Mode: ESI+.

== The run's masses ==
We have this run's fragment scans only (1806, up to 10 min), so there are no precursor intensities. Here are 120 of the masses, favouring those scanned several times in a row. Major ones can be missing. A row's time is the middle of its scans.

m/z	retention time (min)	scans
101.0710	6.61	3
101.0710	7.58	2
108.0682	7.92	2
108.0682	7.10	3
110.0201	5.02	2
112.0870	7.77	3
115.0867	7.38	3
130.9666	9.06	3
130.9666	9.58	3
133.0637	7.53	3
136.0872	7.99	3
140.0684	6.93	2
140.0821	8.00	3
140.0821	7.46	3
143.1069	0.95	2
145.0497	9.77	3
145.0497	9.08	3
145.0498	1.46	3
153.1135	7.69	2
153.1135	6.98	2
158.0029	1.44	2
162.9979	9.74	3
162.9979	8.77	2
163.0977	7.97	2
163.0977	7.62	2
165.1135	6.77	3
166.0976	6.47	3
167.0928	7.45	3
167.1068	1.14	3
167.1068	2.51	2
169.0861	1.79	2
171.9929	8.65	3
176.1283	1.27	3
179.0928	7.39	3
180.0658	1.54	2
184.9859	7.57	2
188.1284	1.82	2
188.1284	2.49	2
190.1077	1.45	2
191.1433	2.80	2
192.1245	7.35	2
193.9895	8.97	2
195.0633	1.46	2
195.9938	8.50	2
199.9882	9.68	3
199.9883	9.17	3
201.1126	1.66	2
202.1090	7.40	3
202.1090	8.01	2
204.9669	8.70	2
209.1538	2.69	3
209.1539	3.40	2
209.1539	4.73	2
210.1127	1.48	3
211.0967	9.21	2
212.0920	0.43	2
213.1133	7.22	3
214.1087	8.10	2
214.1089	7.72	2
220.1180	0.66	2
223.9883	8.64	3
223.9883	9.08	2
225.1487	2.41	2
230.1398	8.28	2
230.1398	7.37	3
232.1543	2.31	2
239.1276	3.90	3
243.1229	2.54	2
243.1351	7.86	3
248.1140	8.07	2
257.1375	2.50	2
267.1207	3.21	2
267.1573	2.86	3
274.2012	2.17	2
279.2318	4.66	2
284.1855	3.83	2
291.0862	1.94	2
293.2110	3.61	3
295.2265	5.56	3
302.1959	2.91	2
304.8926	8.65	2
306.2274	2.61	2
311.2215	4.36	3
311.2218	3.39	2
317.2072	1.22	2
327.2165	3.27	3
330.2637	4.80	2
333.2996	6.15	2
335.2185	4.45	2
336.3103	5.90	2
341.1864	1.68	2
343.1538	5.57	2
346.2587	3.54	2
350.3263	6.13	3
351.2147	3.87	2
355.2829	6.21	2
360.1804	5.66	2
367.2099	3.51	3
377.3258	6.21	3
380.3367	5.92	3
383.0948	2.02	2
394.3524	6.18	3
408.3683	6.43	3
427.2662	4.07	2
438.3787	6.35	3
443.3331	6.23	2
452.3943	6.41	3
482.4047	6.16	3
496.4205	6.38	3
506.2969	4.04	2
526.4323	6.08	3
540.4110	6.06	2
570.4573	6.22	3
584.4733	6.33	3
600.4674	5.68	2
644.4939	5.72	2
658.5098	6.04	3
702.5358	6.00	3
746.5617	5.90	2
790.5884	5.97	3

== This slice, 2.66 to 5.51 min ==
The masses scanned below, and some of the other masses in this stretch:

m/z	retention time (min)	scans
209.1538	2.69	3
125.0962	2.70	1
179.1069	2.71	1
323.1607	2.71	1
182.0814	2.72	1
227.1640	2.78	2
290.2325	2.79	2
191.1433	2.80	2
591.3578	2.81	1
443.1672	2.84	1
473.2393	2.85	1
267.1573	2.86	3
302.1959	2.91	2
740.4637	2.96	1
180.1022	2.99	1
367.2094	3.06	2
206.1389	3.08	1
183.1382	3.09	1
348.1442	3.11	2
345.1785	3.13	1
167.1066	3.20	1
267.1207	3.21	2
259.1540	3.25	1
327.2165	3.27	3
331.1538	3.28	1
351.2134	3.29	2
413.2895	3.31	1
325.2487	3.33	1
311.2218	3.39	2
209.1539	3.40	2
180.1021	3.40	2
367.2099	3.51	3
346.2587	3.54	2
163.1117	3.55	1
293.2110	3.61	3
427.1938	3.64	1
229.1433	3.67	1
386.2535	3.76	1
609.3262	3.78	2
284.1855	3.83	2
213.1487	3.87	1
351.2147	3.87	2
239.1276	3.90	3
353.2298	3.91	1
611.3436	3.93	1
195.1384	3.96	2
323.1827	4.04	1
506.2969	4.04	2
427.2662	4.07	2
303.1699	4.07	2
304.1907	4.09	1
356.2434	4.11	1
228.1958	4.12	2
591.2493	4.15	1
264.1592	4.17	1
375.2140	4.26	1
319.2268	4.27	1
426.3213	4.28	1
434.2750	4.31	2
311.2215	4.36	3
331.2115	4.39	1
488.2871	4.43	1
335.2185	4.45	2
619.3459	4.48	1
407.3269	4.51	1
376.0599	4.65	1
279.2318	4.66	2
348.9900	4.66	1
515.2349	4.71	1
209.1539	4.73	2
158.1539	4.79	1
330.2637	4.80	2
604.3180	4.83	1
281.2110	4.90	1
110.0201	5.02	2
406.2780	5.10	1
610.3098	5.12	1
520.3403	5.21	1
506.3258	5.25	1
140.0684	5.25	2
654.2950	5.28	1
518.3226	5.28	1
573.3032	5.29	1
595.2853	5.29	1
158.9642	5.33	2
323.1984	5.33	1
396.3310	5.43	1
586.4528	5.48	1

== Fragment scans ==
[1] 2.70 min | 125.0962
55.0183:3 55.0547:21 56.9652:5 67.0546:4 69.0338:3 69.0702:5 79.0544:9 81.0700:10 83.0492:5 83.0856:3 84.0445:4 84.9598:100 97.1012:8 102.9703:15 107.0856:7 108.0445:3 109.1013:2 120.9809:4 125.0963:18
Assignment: Ion C8H13O+, likely [M+H]+ of C8H12O; structure open. Some main peaks are unassigned, so the spectrum may be mixed.

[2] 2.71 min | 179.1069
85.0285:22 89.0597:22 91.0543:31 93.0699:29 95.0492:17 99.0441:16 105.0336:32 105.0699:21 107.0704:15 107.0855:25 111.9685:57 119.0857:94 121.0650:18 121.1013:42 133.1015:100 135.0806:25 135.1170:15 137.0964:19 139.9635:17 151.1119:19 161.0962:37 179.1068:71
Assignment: Ion C11H15O2+, likely [M+H]+ of C11H14O2; structure open. (p = 0.80).
Annotated peaks:
  85.0285 C4H5O2+ loss of C7H10
  91.0543 C7H7+ loss of C4H8O2
  93.0699 C7H9+ loss of C4H6O2
  95.0492 C6H7O+ loss of C5H8O
  99.0441 C5H7O2+ loss of C6H8
  105.0336 C7H5O+ loss of C4H10O
  105.0699 C8H9+ loss of C3H6O2
  107.0855 C8H11+ loss of C3H4O2
  119.0857 C9H11+ loss of C2H4O2
  121.0650 C8H9O+ loss of C3H6O
  121.1013 C9H13+ loss of C2H2O2
  133.1015 C10H13+ loss of CH2O2
  135.0806 C9H11O+ loss of C2H4O
  135.1170 C10H15+ loss of CO2
  137.0964 C9H13O+ loss of C2H2O
  151.1119 C10H15O+ loss of CO
  161.0962 C11H13O+ loss of H2O
  179.1068 precursor

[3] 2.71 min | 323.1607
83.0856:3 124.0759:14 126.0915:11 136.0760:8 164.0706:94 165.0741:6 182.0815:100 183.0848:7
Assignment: Ion formula probably C16H23N2O5+. (p = 0.51).
Annotated peaks:
  124.0759 C7H10NO+
  126.0915 C7H12NO+
  136.0760 C8H10NO+
  164.0706 C9H10NO2+
  182.0815 C9H12NO3+

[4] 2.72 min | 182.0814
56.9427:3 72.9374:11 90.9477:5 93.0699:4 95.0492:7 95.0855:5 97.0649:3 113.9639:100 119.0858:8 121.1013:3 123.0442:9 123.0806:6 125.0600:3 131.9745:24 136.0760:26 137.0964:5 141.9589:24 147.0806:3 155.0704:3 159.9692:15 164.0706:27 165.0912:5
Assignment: Ion formula probably C9H12NO3+. Some main peaks are unassigned, so the spectrum may be mixed.

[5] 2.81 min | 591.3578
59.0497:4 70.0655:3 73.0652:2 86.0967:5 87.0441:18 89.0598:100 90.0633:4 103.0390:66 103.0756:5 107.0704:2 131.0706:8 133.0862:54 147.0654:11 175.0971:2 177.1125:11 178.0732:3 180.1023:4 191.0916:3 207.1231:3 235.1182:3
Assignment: Tentatively HO-PEG13-OH, OCCOCCOCCOCCOCCOCCOCCOCCOCCOCCOCCOCCOCCO (C26H54O14, [M+H]+). (p = 0.67).
Possible structures for C26H54O14 [M+H]+ (probability):
  HO-PEG13-OH, OCCOCCOCCOCCOCCOCCOCCOCCOCCOCCOCCOCCOCCO: 0.67
  something else: 0.33
Annotated peaks:
  59.0497 C3H7O+
  87.0441 C4H7O2+
  89.0598 C4H9O2+
  103.0390 C4H7O3+
  103.0756 C5H11O2+
  131.0706 C6H11O3+
  133.0862 C6H13O3+
  147.0654 C6H11O4+
  177.1125 C8H17O4+

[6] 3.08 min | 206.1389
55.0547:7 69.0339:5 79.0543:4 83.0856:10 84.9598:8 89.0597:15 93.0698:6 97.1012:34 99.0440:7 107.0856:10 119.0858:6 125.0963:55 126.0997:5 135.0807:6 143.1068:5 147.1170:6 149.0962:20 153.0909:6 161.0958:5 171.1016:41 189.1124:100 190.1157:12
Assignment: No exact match. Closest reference: Ambrosic acid, C=C(C(=O)O)C1CC2(C)C(=O)CCC23OC1CC3C ([M+NH4]+ 282.1700), shifted by -76.0313 (-C6H4). So [M+NH4]+ of C9H16O4. The scaffold is a hypothesis.
Annotated peaks:
  55.0547 C4H7+
  79.0543 C6H7+
  83.0856 C6H11+
  93.0698 C7H9+
  97.1012 C7H13+
  99.0440 C5H7O2+
  107.0856 C8H11+
  125.0963 C8H13O+
  135.0807 C9H11O+
  143.1068 C8H15O2+ loss of CH5NO2
  153.0909 C9H13O2+ loss of 2 H2O + NH3
  171.1016 C9H15O3+ loss of H2O + NH3
  189.1124 C9H17O4+ loss of NH3

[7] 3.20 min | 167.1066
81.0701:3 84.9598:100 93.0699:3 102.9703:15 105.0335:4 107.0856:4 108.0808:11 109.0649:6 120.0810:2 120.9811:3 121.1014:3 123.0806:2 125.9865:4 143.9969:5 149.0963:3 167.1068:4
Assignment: Ion C10H15O2+, likely [M+H]+ of C10H14O2; structure open. Some main peaks are unassigned, so the spectrum may be mixed.

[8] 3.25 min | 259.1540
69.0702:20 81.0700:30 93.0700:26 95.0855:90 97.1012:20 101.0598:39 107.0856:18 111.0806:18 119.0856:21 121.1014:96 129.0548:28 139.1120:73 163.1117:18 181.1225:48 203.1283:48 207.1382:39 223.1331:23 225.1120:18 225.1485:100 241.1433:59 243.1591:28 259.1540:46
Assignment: Ion formula probably C13H23O5+. (p = 0.81).
Annotated peaks:
  69.0702 C5H9+
  81.0700 C6H9+
  93.0700 C7H9+
  95.0855 C7H11+
  97.1012 C7H13+
  101.0598 C5H9O2+
  107.0856 C8H11+
  111.0806 C7H11O+
  119.0856 C9H11+
  121.1014 C9H13+
  129.0548 C6H9O3+
  139.1120 C9H15O+
  163.1117 C11H15O+
  181.1225 C11H17O2+ loss of C2H6O3
  203.1283 C10H19O4+ loss of C3H4O
  223.1331 C13H19O3+ loss of 2 H2O
  225.1120 C12H17O4+
  241.1433 C13H21O4+ loss of H2O
  259.1540 precursor

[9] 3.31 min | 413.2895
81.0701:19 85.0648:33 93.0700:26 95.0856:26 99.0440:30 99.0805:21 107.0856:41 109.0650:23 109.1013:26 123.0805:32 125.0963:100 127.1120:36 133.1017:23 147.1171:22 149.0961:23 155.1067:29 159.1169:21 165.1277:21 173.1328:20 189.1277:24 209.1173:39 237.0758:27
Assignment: Ion formula probably C23H41O6+. (p = 0.64).
Annotated peaks:
  81.0701 C6H9+
  85.0648 C5H9O+
  93.0700 C7H9+
  95.0856 C7H11+
  99.0440 C5H7O2+
  99.0805 C6H11O+
  107.0856 C8H11+
  109.0650 C7H9O+
  109.1013 C8H13+
  123.0805 C8H11O+
  125.0963 C8H13O+
  127.1120 C8H15O+
  133.1017 C10H13+
  147.1171 C11H15+
  149.0961 C10H13O+
  155.1067 C9H15O2+
  159.1169 C12H15+
  165.1277 C11H17O+
  173.1328 C13H17+
  189.1277 C13H17O+
  209.1173 C12H17O3+

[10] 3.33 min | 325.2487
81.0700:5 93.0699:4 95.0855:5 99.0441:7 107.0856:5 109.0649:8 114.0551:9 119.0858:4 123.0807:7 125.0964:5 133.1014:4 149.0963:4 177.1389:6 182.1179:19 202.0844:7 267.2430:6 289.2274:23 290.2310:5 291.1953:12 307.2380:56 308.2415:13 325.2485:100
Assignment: Ion formula C18H33N2O3+; adduct and structure open. (p = 0.98).
Annotated peaks:
  81.0700 C6H9+
  93.0699 C7H9+
  95.0855 C7H11+
  99.0441 C5H7O2+
  107.0856 C8H11+
  109.0649 C7H9O+
  114.0551 C5H8NO2+
  119.0858 C9H11+
  123.0807 C8H11O+
  125.0964 C8H13O+
  133.1014 C10H13+
  149.0963 C10H13O+
  177.1389 C11H17N2+
  182.1179 C10H16NO2+
  267.2430 C16H31N2O+ loss of C2H2O2
  289.2274 C18H29N2O+ loss of 2 H2O
  307.2380 C18H31N2O2+ loss of H2O
  325.2485 precursor

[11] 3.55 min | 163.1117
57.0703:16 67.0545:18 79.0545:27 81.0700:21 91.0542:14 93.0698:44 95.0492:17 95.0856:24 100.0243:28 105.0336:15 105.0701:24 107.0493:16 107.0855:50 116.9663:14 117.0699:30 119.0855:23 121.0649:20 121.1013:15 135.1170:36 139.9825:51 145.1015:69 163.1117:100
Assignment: Ion formula C11H15O+; adduct and structure open. (p = 1.00).
Annotated peaks:
  57.0703 C4H9+
  67.0545 C5H7+ loss of C6H8O
  79.0545 C6H7+ loss of C5H8O
  81.0700 C6H9+ loss of C5H6O
  91.0542 C7H7+ loss of C4H8O
  93.0698 C7H9+ loss of C4H6O
  95.0492 C6H7O+ loss of C5H8
  95.0856 C7H11+ loss of C4H4O
  105.0336 C7H5O+ loss of C4H10
  105.0701 C8H9+ loss of C3H6O
  107.0493 C7H7O+ loss of C4H8
  107.0855 C8H11+ loss of C3H4O
  117.0699 C9H9+ loss of C2H6O
  119.0855 C9H11+ loss of C2H4O
  121.0649 C8H9O+ loss of C3H6
  121.1013 C9H13+ loss of C2H2O
  135.1170 C10H15+ loss of CO
  145.1015 C11H13+ loss of H2O
  163.1117 precursor

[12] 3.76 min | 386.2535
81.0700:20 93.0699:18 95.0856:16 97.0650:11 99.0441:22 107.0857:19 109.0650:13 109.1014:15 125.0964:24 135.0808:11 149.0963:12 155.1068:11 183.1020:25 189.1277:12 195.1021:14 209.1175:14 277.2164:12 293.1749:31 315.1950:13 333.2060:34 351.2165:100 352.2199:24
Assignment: Ion C20H36NO6+, likely [M+NH4]+ of C20H32O6; structure open. (p = 0.96).
Annotated peaks:
  81.0700 C6H9+
  93.0699 C7H9+
  95.0856 C7H11+
  97.0650 C6H9O+
  99.0441 C5H7O2+
  107.0857 C8H11+
  109.0650 C7H9O+
  109.1014 C8H13+
  125.0964 C8H13O+
  135.0808 C9H11O+
  149.0963 C10H13O+
  155.1068 C9H15O2+
  183.1020 C10H15O3+
  189.1277 C13H17O+
  195.1021 C11H15O3+
  209.1175 C12H17O3+
  277.2164 C18H29O2+
  293.1749 C17H25O4+
  315.1950 C20H27O3+
  333.2060 C20H29O4+ loss of 2 H2O + NH3
  351.2165 C20H31O5+ loss of H2O + NH3

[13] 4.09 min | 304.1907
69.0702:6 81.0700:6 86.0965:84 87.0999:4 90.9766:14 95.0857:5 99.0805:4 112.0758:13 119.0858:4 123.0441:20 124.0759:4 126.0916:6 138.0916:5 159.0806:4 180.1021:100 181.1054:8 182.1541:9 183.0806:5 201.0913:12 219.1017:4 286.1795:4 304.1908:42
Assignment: Ion formula C18H26NO3+; adduct and structure open. (p = 0.99).
Annotated peaks:
  69.0702 C5H9+
  81.0700 C6H9+
  86.0965 C5H12N+
  95.0857 C7H11+
  112.0758 C6H10NO+
  123.0441 C7H7O2+
  126.0916 C7H12NO+
  138.0916 C8H12NO+
  180.1021 C10H14NO2+
  182.1541 C11H20NO+
  201.0913 C13H13O2+
  219.1017 C13H15O3+ loss of C5H11N
  286.1795 C18H24NO2+ loss of H2O
  304.1908 precursor

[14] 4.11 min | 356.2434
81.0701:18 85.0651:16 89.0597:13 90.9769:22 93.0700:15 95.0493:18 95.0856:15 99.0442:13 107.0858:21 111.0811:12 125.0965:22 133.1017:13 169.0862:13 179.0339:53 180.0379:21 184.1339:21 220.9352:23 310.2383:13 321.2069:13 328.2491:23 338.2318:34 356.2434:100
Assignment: Ion formula C19H34NO5+; adduct and structure open. (p = 0.98).
Annotated peaks:
  81.0701 C6H9+
  85.0651 C5H9O+
  93.0700 C7H9+
  95.0493 C6H7O+
  95.0856 C7H11+
  99.0442 C5H7O2+
  107.0858 C8H11+
  111.0811 C7H11O+
  125.0965 C8H13O+
  133.1017 C10H13+
  169.0862 C9H13O3+
  179.0339 C9H7O4+
  184.1339 C10H18NO2+
  310.2383 C18H32NO3+ loss of CH2O2
  321.2069 C19H29O4+ loss of H2O + NH3
  328.2491 C18H34NO4+ loss of CO
  338.2318 C19H32NO4+ loss of H2O
  356.2434 precursor

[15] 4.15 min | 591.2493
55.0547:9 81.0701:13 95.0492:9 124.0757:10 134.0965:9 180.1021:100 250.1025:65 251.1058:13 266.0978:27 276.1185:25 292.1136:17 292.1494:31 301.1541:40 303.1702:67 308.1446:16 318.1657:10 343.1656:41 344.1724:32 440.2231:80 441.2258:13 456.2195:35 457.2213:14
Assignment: Tentatively CC(C)c1c(C(=O)Nc2ccc(O)cc2O)c(-c2ccccc2)c(-c2ccc(F)cc2)n1CCC(O)CC(O)CC(=O)O or a related isomer (C33H35FN2O7, [M+H]+). (p = 0.50).
Annotated peaks:
  55.0547 C4H7+
  81.0701 C6H9+
  95.0492 C6H7O+
  124.0757 C7H10NO+
  134.0965 C9H12N+
  180.1021 C10H14NO2+
  250.1025 C17H13FN+
  266.0978 C17H13FNO+
  276.1185 C19H15FN+
  292.1136 C19H15FNO+
  292.1494 C20H19FN+
  301.1541 C17H21N2O3+
  303.1702 C17H23N2O3+
  318.1657 C22H21FN+
  344.1724 C19H24N2O4+•
  456.2195 C26H31FNO5+

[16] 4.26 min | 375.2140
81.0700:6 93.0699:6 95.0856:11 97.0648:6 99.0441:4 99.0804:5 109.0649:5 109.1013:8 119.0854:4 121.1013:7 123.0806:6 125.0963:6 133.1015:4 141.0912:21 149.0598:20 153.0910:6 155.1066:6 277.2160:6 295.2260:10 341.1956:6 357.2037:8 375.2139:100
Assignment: Ion C20H32NaO5+, likely [M+Na]+ of C20H32O5; structure open. (p = 0.94).
Annotated peaks:
  81.0700 C6H9+
  93.0699 C7H9+
  95.0856 C7H11+
  97.0648 C6H9O+
  99.0441 C5H7O2+
  99.0804 C6H11O+
  109.0649 C7H9O+
  109.1013 C8H13+
  119.0854 C9H11+
  121.1013 C9H13+
  123.0806 C8H11O+
  125.0963 C8H13O+
  133.1015 C10H13+
  141.0912 C8H13O2+
  149.0598 C9H9O2+
  153.0910 C9H13O2+
  155.1066 C9H15O2+
  277.2160 C18H29O2+ loss of C2H3NaO3
  357.2037 C20H30NaO4+ loss of H2O
  375.2139 precursor

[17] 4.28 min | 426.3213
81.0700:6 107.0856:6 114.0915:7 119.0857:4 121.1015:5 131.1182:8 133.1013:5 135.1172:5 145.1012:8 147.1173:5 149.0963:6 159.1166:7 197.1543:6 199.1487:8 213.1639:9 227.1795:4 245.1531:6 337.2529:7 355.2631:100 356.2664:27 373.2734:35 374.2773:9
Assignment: Ion formula C24H44NO5+; adduct and structure open. (p = 1.00). Likely class: Steroids and steroid derivatives.
Annotated peaks:
  81.0700 C6H9+
  107.0856 C8H11+
  119.0857 C9H11+
  121.1015 C9H13+
  133.1013 C10H13+
  135.1172 C10H15+
  145.1012 C11H13+
  147.1173 C11H15+
  149.0963 C10H13O+
  159.1166 C12H15+
  197.1543 C12H21O2+
  199.1487 C15H19+
  213.1639 C16H21+
  227.1795 C17H23+
  337.2529 C24H33O+
  355.2631 C24H35O2+
  373.2734 C24H37O3+ loss of 2 H2O + NH3

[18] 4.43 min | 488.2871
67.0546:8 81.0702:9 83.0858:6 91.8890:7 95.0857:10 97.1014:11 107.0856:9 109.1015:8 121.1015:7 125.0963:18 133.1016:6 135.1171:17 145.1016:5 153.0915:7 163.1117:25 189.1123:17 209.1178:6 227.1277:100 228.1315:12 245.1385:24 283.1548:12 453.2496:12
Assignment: Precursor loses H2O + NH3 to 453.2496. By mass alone: 163.1117 C11H15O+, 153.0915 C9H13O2+, 145.1016 C11H13+, 135.1171 C10H15+, 133.1016 C10H13+, 125.0963 C8H13O+, 121.1015 C9H13+, 109.1015 C8H13+, 107.0856 C8H11+, 97.1014 C7H13+, 95.0857 C7H11+, 83.0858 C6H11+, 81.0702 C6H9+, 67.0546 C5H7+. Candidate ion formulas, none certain: C24H42NO9+, score 0.13.

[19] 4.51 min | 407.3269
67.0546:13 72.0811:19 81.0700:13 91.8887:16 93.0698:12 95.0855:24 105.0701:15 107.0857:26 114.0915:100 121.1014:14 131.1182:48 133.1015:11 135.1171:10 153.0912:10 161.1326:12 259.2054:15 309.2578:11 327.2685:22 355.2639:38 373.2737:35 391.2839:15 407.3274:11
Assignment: Ion formula probably C24H43N2O3+. This scan alone may not settle the call. (p = 0.90).
Annotated peaks:
  67.0546 C5H7+
  72.0811 C4H10N+
  81.0700 C6H9+
  93.0698 C7H9+
  95.0855 C7H11+
  105.0701 C8H9+
  107.0857 C8H11+
  114.0915 C6H12NO+
  121.1014 C9H13+
  131.1182 C6H15N2O+
  133.1015 C10H13+
  135.1171 C10H15+
  153.0912 C9H13O2+
  161.1326 C12H17+
  259.2054 C18H27O+
  309.2578 C23H33+
  327.2685 C23H35O+
  407.3274 precursor

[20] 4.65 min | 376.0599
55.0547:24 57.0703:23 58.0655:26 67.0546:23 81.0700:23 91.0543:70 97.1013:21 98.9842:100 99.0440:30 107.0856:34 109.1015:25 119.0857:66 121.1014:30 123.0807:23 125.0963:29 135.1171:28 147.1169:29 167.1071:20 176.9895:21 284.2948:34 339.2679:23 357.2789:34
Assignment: By mass alone: 167.1071 C10H15O2+, 147.1169 C11H15+, 135.1171 C10H15+, 125.0963 C8H13O+, 123.0807 C8H11O+, 121.1014 C9H13+, 119.0857 C9H11+, 109.1015 C8H13+, 107.0856 C8H11+, 99.0440 C5H7O2+, 97.1013 C7H13+, 91.0543 C7H7+, 81.0700 C6H9+, 67.0546 C5H7+, 58.0655 C3H8N+, 57.0703 C4H9+, 55.0547 C4H7+. Often a marker: 91.0543 (benzyl or tropylium); isomers are possible. Candidate ion formulas, none certain: C10H15N3NaO11+, score 0.09.

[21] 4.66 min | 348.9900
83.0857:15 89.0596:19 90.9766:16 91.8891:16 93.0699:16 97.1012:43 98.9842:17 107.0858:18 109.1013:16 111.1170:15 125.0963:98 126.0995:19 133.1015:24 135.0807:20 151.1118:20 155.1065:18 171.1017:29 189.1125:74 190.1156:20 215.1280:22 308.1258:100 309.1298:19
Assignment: Ion formula probably C9H18Cl3NaO4P+. Another ion of the same compound would help confirm this.

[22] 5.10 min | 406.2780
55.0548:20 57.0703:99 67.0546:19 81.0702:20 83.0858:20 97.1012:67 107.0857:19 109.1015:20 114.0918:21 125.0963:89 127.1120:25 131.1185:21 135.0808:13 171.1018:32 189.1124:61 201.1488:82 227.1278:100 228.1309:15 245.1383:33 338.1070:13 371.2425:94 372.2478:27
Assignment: Ion formula C20H40NO7+; adduct and structure open. (p = 1.00). Likely class: Glycerolipids.
Annotated peaks:
  55.0548 C4H7+
  57.0703 C4H9+
  67.0546 C5H7+
  81.0702 C6H9+
  83.0858 C6H11+
  97.1012 C7H13+
  107.0857 C8H11+
  109.1015 C8H13+
  125.0963 C8H13O+
  127.1120 C8H15O+
  135.0808 C9H11O+
  171.1018 C9H15O3+
  189.1124 C9H17O4+
  201.1488 C11H21O3+
  245.1383 C12H21O5+
  371.2425 C20H35O6+ loss of H2O + NH3

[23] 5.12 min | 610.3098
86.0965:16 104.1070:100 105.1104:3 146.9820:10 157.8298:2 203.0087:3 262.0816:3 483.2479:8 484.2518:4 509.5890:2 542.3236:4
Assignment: By mass alone: 104.1070 C5H14NO+, 86.0965 C5H12N+. Often a marker: 104.1070 (choline), 86.0965 (leucine or isoleucine immonium); isomers are possible.

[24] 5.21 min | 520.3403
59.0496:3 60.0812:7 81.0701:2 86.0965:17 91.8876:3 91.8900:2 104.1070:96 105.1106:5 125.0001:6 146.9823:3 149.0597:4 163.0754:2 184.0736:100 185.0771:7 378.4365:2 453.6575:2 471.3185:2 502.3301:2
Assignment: A weak lead: LPC 18:2, C26H50NO7P, [M+H]+. (p = 0.57).
Annotated peaks:
  60.0812 C3H10N+
  86.0965 C5H12N+
  104.1070 C5H14NO+
  125.0001 C2H6O4P+
  149.0597 C9H9O2+
  184.0736 C5H15NO4P+

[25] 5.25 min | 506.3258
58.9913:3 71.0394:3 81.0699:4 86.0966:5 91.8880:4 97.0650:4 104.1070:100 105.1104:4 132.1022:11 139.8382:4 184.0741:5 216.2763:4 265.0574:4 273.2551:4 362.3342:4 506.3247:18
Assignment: By mass alone: 132.1022 C6H14NO2+, 104.1070 C5H14NO+, 86.0966 C5H12N+. Often a marker: 104.1070 (choline); isomers are possible. Candidate ion formulas, none certain: C25H49NO7P+, score 0.09.

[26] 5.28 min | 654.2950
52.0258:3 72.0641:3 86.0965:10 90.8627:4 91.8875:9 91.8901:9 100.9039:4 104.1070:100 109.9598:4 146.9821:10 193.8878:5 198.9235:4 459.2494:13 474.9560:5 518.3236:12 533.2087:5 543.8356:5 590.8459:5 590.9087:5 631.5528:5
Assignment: By mass alone: 104.1070 C5H14NO+, 86.0965 C5H12N+. Often a marker: 104.1070 (choline); isomers are possible.

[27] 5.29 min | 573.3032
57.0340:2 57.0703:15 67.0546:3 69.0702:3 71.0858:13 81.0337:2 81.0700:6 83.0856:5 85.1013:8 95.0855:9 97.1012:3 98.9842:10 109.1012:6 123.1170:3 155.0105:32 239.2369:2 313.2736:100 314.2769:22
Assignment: Likely the lipid LPI 16:0 (C25H49O12P, [M+H]+). (p = 0.78).
Annotated peaks:
  57.0703 C4H9+
  71.0858 C5H11+
  81.0700 C6H9+
  83.0856 C6H11+
  85.1013 C6H13+
  95.0855 C7H11+
  98.9842 H4O4P+
  109.1012 C8H13+
  155.0105 C3H8O5P+
  313.2736 C19H37O3+

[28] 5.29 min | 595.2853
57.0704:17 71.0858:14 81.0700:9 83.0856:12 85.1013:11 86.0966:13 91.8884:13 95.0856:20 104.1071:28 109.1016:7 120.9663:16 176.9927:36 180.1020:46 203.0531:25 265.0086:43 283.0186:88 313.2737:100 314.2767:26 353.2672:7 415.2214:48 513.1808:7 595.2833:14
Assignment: Appears at about the same time as scan 27, and together they fit one molecule, C25H49O12P, as [M+H]+ there and [M+Na]+ here. From this scan alone: Precursor loses C6H12O6 to 415.2214. By mass alone: 109.1016 C8H13+, 104.1071 C5H14NO+, 95.0856 C7H11+, 86.0966 C5H12N+, 85.1013 C6H13+, 83.0856 C6H11+, 81.0700 C6H9+, 71.0858 C5H11+, 57.0704 C4H9+. Often a marker: 104.1071 (choline); isomers are possible.

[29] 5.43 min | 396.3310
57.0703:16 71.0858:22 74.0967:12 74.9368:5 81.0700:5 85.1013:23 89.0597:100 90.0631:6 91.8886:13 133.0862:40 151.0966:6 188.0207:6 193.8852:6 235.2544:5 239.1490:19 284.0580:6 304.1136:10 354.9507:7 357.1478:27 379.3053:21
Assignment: Tentatively 2-[2-[2-[2-(2-decoxyethoxy)ethoxy]ethoxy]ethoxy]ethanol, CCCCCCCCCCOCCOCCOCCOCCOCCO or a related isomer (C20H42O6, [M+NH4]+). (p = 0.65). Likely class: Organooxygen compounds.
Annotated peaks:
  57.0703 C4H9+
  71.0858 C5H11+
  81.0700 C6H9+
  85.1013 C6H13+
  89.0597 C4H9O2+
  133.0862 C6H13O3+
  151.0966 C6H15O4+
  239.1490 C10H23O6+
  379.3053 C20H43O6+ loss of NH3

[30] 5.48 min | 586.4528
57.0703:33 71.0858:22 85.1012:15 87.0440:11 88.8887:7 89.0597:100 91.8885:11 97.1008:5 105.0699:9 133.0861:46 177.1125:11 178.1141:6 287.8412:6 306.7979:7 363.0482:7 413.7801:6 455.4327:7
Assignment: Tentatively CCCCCCCCCCCOCCOCCOCCOCCOCCOCCOCCOCCOCCO or a related isomer (C29H60O10, [M+NH4]+). (p = 0.51). Likely class: Organooxygen compounds.
Annotated peaks:
  57.0703 C4H9+
  71.0858 C5H11+
  85.1012 C6H13+
  87.0440 C4H7O2+
  89.0597 C4H9O2+
  97.1008 C7H13+
  105.0699 C8H9+
  133.0861 C6H13O3+
  177.1125 C8H17O4+

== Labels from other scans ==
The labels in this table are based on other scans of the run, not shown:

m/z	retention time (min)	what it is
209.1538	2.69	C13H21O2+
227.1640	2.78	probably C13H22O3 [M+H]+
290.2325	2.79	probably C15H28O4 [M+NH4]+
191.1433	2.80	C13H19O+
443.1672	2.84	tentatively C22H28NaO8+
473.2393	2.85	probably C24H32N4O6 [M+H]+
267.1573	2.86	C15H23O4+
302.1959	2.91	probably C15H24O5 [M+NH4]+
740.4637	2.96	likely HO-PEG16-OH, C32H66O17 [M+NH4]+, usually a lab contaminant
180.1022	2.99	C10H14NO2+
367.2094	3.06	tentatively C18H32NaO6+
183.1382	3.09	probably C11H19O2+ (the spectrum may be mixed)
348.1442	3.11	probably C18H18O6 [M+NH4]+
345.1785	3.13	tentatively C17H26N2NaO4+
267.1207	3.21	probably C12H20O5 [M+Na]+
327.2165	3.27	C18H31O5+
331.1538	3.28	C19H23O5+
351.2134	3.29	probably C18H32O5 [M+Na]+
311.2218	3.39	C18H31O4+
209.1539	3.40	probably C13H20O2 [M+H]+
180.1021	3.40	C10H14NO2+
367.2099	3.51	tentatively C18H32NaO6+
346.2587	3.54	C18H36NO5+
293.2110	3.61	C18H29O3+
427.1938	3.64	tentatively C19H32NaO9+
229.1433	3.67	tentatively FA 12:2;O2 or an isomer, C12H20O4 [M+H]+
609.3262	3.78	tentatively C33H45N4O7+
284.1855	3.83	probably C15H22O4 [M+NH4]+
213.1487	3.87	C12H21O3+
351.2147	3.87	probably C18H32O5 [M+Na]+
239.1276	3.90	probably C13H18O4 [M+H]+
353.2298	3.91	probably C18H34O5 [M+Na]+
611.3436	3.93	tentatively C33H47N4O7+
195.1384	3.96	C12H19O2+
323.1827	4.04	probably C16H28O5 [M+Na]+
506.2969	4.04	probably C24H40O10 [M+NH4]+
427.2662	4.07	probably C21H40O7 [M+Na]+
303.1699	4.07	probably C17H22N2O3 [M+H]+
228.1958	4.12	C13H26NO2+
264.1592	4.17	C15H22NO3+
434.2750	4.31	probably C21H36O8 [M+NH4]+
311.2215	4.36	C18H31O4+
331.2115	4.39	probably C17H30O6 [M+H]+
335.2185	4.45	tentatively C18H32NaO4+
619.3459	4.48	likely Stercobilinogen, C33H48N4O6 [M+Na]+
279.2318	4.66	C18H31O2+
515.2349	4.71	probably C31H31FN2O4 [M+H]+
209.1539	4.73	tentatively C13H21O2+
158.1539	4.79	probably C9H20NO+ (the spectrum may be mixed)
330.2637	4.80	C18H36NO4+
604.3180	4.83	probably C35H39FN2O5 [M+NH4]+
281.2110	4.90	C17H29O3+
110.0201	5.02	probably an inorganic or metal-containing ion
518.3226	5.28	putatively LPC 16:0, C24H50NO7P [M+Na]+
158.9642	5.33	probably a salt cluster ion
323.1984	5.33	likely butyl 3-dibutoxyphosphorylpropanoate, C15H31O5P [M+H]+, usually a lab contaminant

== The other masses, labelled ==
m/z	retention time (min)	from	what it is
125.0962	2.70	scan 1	probably C8H12O [M+H]+ (the spectrum may be mixed)
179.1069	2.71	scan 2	probably C11H14O2 [M+H]+
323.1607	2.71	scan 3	tentatively C16H23N2O5+
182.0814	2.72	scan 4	tentatively C9H12NO3+ (the spectrum may be mixed)
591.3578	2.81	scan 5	tentatively HO-PEG13-OH, C26H54O14 [M+H]+, usually a lab contaminant
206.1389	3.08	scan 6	probably C9H16O4 [M+NH4]+
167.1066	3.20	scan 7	probably C10H14O2 [M+H]+ (the spectrum may be mixed)
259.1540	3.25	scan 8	tentatively C13H23O5+
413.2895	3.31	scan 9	tentatively C23H41O6+
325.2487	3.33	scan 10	C18H33N2O3+
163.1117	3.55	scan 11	C11H15O+
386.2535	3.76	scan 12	probably C20H32O6 [M+NH4]+
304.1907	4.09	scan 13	C18H26NO3+
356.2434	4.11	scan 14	C19H34NO5+
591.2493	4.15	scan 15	tentatively CC(C)c1c(C(=O)Nc2ccc(O)cc2O)c(-c2ccccc2)c(-c2ccc(F)cc2)n1CCC(O)CC(O)CC(=O)O or an isomer, C33H35FN2O7 [M+H]+
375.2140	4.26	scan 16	probably C20H32O5 [M+Na]+
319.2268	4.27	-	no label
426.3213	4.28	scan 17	C24H44NO5+
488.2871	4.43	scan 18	no label
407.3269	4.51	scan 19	tentatively C24H43N2O3+
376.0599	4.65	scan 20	no label
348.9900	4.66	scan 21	tentatively C9H18Cl3NaO4P+
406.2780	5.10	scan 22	C20H40NO7+
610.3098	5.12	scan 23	no label
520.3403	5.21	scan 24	tentatively LPC 18:2, C26H50NO7P [M+H]+
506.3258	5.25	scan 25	no label
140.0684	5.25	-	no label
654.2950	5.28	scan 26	no label
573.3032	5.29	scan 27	likely LPI 16:0, C25H49O12P [M+H]+
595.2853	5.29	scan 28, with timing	probably [M+Na]+ of the molecule that gives 573.3032 (likely LPI 16:0)
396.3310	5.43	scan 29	tentatively 2-[2-[2-[2-(2-decoxyethoxy)ethoxy]ethoxy]ethoxy]ethanol or an isomer, C20H42O6 [M+NH4]+, usually a lab contaminant
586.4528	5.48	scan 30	tentatively CCCCCCCCCCCOCCOCCOCCOCCOCCOCCOCCOCCOCCO or an isomer, C29H60O10 [M+NH4]+, usually a lab contaminant

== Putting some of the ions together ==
- At 5.29 min, 2 masses probably come from one molecule, likely LPI 16:0 (C25H49O12P): 573.3032 [M+H]+ and 595.2853 [M+Na]+.